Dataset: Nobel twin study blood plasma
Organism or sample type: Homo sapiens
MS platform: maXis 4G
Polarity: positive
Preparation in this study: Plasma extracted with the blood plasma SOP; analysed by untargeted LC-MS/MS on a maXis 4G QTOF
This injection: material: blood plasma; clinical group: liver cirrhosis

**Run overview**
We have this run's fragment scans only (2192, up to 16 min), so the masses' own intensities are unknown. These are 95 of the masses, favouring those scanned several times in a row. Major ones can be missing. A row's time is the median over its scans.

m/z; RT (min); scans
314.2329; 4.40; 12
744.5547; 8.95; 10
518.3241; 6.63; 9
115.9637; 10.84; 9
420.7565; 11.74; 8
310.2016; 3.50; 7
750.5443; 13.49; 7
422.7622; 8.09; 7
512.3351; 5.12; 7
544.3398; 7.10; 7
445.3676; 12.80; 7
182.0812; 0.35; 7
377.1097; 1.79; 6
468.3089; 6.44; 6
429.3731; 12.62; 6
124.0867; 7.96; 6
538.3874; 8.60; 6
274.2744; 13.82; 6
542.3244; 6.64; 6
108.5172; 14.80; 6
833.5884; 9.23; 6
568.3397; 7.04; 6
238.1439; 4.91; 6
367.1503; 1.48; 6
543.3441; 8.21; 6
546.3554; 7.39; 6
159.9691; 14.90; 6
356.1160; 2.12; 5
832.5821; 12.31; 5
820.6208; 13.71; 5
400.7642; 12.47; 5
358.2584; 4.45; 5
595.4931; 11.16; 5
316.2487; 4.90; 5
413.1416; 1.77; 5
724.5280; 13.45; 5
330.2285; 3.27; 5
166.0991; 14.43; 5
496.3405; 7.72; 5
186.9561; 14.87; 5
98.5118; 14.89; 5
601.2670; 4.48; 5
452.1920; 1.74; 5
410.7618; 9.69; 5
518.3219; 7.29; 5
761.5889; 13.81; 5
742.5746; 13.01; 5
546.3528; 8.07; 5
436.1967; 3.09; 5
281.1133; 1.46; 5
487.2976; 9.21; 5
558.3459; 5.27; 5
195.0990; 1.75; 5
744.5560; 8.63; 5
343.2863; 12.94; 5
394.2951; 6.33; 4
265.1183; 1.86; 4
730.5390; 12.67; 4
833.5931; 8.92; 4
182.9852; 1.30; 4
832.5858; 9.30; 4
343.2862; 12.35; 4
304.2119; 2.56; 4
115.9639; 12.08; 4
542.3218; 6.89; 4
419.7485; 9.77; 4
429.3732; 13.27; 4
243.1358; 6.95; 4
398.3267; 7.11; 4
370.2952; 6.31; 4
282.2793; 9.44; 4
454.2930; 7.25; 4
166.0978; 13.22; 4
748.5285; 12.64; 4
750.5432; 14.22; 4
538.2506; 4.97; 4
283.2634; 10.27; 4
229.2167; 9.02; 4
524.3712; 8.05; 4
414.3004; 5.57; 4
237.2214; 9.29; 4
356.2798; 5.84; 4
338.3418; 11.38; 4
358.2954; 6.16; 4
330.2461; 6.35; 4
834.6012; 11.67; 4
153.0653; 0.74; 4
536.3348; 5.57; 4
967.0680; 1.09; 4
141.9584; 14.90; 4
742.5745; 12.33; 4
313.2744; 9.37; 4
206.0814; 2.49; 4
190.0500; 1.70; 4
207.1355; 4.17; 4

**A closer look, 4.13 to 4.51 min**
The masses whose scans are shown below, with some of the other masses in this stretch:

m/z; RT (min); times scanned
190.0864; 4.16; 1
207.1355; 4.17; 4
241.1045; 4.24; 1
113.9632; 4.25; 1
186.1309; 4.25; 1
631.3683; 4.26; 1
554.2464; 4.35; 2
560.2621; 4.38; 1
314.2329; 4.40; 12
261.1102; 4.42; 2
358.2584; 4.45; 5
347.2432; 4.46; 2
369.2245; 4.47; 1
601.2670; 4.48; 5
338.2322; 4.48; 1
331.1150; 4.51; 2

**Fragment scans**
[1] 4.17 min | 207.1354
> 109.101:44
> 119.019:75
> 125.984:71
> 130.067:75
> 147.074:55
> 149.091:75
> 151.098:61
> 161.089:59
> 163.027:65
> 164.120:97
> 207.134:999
Ion formula probably C11H20NaO2+. Another ion of the same compound would help confirm this.

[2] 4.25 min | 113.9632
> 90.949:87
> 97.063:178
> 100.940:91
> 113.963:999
Reads as inorganic or metal-containing ion. A better scan would help confirm this. (p = 0.78)

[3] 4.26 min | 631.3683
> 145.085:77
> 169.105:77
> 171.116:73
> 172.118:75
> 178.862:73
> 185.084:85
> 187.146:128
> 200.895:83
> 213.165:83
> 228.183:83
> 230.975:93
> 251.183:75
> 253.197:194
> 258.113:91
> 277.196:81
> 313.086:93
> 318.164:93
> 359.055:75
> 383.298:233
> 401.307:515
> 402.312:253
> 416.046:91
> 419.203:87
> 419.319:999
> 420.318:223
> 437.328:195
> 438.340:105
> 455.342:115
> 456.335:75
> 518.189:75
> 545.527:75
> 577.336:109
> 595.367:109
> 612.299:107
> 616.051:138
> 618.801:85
Precursor loses 3 H2O to 577.336. Low-mass fragments fit 172.118 C6H14N5O+, 171.116 C13H15+.

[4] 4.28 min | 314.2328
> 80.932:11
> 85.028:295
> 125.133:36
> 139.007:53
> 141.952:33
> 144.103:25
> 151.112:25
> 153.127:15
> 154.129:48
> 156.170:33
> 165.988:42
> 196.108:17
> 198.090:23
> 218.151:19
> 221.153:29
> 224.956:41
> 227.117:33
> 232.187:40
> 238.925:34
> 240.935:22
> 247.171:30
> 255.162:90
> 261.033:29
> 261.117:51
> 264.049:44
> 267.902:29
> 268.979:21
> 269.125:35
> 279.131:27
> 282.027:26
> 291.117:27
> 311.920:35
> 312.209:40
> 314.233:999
Ion formula probably C17H32NO4+.

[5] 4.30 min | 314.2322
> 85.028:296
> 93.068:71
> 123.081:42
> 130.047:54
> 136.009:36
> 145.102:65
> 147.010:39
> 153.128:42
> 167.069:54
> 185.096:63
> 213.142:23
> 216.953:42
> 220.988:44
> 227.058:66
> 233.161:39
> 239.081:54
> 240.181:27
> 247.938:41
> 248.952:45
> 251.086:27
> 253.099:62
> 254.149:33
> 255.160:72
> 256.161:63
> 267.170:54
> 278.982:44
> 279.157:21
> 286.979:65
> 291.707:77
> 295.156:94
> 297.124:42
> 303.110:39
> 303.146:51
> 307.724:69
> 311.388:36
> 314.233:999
Ion formula probably C17H32NO4+.

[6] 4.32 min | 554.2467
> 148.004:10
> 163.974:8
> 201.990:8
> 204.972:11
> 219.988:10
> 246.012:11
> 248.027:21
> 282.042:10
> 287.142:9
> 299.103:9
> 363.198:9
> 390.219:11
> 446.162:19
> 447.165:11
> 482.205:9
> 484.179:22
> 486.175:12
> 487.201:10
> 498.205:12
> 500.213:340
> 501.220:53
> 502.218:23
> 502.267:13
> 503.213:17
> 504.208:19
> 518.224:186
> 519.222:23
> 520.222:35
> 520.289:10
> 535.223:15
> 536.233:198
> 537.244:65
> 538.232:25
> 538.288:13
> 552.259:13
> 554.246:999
Precursor loses 2 H2O to 518.224. Tentative formulas, best first: C23H40NO14+ 0.48.

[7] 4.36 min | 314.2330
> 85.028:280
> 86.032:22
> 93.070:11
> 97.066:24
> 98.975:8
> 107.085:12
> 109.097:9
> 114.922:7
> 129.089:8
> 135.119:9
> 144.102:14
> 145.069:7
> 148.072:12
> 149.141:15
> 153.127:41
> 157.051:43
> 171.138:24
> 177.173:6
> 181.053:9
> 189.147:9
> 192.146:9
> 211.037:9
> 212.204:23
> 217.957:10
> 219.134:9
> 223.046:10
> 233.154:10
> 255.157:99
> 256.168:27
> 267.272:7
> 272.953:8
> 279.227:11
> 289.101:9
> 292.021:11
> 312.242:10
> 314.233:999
Ion formula C17H32NO4+; adduct and structure open. A better scan would help confirm this. (p = 0.97).
Peak formulas, by exact mass: 85.028 C4H5O2+; 97.066 C6H9O+; 107.085 C8H11+; 144.102 C7H14NO2+; 153.127 C10H17O+; 171.138 C10H19O2+; 314.233 C17H32NO4+ precursor

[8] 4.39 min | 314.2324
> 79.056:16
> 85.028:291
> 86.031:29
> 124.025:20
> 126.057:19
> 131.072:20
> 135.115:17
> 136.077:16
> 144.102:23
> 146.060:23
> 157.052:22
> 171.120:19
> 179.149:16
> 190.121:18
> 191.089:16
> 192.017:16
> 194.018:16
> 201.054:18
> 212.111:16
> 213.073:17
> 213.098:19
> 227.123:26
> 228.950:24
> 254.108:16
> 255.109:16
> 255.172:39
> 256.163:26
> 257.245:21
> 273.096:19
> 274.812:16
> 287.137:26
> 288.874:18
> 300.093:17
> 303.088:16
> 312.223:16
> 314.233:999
Ion formula C17H32NO4+; adduct and structure open. (p = 0.93).
Peak formulas, by exact mass: 85.028 C4H5O2+; 144.102 C7H14NO2+; 146.060 C9H8NO+; 314.233 C17H32NO4+ precursor

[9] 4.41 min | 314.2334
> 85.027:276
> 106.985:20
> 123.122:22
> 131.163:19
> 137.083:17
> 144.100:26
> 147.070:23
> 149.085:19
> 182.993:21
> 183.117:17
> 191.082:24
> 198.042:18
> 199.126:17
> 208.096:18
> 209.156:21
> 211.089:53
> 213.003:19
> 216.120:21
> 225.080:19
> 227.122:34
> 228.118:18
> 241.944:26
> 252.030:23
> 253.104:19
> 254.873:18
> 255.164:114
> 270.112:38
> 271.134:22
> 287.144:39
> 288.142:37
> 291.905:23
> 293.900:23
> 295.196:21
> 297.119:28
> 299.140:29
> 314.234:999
Ion formula C17H32NO4+; adduct and structure open. A better scan would help confirm this.

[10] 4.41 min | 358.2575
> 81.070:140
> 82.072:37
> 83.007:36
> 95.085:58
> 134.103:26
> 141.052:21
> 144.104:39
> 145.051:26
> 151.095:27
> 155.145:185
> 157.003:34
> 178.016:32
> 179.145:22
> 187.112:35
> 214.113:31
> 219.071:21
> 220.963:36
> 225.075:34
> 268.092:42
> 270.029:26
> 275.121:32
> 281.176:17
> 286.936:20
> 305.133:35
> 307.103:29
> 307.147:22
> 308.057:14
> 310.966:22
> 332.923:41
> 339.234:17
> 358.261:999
Low-mass fragments fit 95.085 C7H11+, 81.070 C6H9+.

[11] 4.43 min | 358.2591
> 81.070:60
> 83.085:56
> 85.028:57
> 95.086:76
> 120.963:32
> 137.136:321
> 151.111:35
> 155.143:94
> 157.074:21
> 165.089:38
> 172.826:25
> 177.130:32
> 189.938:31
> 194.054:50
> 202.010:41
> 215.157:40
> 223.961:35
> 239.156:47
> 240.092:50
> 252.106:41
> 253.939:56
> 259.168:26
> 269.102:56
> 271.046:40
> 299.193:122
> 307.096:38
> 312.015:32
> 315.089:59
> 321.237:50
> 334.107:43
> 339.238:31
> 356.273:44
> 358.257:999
Ion formula probably C19H36NO5+.

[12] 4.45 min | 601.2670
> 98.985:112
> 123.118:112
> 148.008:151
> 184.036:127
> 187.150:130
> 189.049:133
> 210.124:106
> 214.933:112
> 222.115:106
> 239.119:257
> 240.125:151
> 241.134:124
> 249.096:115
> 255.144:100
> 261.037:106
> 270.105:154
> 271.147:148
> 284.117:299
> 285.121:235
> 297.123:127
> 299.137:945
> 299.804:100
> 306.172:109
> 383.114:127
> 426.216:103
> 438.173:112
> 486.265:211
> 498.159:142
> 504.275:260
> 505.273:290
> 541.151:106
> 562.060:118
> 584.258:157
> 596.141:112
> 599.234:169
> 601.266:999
Ion formula probably C33H37N4O7+. A better scan would help confirm this. (p = 0.81).
Peak formulas, by exact mass: 123.118 C9H15+; 210.124 C10H16N3O2+; 222.115 C15H14N2+•; 240.125 C15H16N2O+•; 241.134 C15H17N2O+; 261.037 C11H7N3O5+•; 284.117 C16H16N2O3+•; 285.121 C13H19NO6+•; 297.123 C17H17N2O3+; 299.137 C14H21NO6+•; 306.172 C20H22N2O+•; 383.114 C22H15N4O3+; 426.216 C27H28N3O2+; 438.173 C31H22N2O+•; 486.265 C31H36NO4+; 601.266 C33H37N4O7+ precursor

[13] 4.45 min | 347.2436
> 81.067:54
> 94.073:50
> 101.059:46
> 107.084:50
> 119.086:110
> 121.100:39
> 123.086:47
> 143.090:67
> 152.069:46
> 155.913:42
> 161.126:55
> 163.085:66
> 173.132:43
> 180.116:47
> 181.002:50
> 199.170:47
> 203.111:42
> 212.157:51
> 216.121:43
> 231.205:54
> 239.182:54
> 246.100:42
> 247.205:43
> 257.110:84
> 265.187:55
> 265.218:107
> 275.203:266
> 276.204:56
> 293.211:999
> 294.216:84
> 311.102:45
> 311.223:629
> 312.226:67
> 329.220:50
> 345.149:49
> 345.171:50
Ion C18H35O6+, likely [M+H]+ of C18H34O6; structure open. A better scan would help confirm this. (p = 0.73).
Possible structures for C18H34O6 [M+H]+ (probability): Phloionic acid, O=C(O)CCCCCCCC(O)C(O)CCCCCCCC(=O)O, p=31%; none of these, p=69%
Peak formulas, by exact mass: 101.059 C5H9O2+; 119.086 C9H11+; 173.132 C13H17+; 247.205 C17H27O+; 293.211 C18H29O3+

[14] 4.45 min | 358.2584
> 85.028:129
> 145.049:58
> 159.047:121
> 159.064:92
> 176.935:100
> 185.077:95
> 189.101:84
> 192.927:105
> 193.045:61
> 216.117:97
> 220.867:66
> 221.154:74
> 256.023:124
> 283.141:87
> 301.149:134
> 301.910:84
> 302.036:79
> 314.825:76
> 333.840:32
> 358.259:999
Ion formula probably C19H36NO5+. A better scan would help confirm this.

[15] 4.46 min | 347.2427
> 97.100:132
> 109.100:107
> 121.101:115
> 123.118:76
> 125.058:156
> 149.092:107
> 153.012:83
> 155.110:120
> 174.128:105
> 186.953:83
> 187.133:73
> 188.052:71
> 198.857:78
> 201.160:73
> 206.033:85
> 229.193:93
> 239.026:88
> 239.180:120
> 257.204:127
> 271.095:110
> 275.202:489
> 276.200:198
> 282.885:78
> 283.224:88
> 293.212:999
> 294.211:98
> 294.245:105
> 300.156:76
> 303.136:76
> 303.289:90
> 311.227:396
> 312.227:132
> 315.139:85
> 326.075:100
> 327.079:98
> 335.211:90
Ion C18H35O6+, likely [M+H]+ of C18H34O6; structure open.

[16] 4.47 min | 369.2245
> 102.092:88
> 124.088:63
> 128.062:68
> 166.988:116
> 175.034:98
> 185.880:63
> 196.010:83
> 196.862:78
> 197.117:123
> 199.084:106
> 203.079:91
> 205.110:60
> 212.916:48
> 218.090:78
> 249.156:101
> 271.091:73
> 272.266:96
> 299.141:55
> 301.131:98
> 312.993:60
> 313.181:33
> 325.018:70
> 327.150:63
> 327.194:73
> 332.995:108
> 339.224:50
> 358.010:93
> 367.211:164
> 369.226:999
Elutes with scan 13, and the two masses fit one molecule, C18H34O6, as [M+H]+ there and [M+Na]+ here. So this ion is probably C18H34NaO6+.

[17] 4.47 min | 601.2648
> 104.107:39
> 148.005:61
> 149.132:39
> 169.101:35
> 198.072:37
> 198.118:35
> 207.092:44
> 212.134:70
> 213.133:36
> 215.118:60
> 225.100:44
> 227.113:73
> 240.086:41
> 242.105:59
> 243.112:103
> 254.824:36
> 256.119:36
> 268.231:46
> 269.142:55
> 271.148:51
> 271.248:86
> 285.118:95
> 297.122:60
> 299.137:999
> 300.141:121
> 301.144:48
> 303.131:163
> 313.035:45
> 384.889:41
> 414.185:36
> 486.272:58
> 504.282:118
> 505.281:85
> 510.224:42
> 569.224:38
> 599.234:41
Ion formula probably C33H37N4O7+. (p = 0.75).
Peak formulas, by exact mass: 207.092 C14H11N2+; 215.118 C13H15N2O+; 240.086 C11H14NO5+; 243.112 C14H15N2O2+; 271.148 C21H19+; 299.137 C14H21NO6+•; 510.224 C27H32N3O7+

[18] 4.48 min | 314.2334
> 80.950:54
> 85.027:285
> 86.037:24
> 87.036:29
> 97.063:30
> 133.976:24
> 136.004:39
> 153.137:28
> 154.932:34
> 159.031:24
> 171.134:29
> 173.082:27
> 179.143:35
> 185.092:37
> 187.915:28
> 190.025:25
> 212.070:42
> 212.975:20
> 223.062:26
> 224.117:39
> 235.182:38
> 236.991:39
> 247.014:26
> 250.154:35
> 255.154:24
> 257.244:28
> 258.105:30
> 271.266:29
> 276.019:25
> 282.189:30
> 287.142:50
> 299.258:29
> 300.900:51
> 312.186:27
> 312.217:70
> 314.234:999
Ion formula C17H32NO4+; adduct and structure open. A better scan would help confirm this.

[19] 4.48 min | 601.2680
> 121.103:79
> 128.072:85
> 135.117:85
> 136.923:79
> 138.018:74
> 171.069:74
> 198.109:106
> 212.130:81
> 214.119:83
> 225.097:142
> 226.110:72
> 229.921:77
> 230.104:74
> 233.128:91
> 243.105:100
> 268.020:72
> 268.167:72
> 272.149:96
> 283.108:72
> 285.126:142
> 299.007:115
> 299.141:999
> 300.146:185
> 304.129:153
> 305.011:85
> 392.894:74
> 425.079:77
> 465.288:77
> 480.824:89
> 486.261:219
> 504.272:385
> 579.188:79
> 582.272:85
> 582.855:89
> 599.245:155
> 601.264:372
Ion formula probably C33H37N4O7+. A better scan would help confirm this. (p = 0.73).
Peak formulas, by exact mass: 135.117 C10H15+; 198.109 C5H16N3O5+; 214.119 C9H16N3O3+; 233.128 C13H17N2O2+; 243.105 C18H13N+•; 268.020 C9H6N3O7+; 272.149 C13H22NO5+; 283.108 C16H15N2O3+; 285.126 C21H17O+; 299.141 C20H17N3+•; 304.129 C15H18N3O4+; 486.261 C29H34N4O3+•; 601.264 C33H37N4O7+ precursor

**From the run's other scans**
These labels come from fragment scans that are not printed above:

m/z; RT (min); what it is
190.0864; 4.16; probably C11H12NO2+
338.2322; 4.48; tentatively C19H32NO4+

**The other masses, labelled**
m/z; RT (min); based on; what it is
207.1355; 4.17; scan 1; tentatively C11H20NaO2+
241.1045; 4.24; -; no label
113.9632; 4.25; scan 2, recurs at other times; probably an inorganic or metal-containing ion (perhaps background, or a peak's tail)
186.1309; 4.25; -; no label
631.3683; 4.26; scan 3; no label
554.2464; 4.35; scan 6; no label
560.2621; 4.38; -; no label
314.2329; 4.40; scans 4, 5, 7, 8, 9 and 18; tentatively C17H32NO4+
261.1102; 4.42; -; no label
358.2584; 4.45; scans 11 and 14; tentatively C19H36NO5+
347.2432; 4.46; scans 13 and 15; probably C18H34O6 [M+H]+
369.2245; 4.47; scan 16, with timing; probably [M+Na]+ of the molecule that gives 347.2432 (C18H34O6)
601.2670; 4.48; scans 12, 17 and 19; tentatively C33H37N4O7+
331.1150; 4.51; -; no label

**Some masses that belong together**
- At 4.46 min, 2 masses probably come from one molecule, C18H34O6: 347.2432 [M+H]+ and 369.2245 [M+Na]+.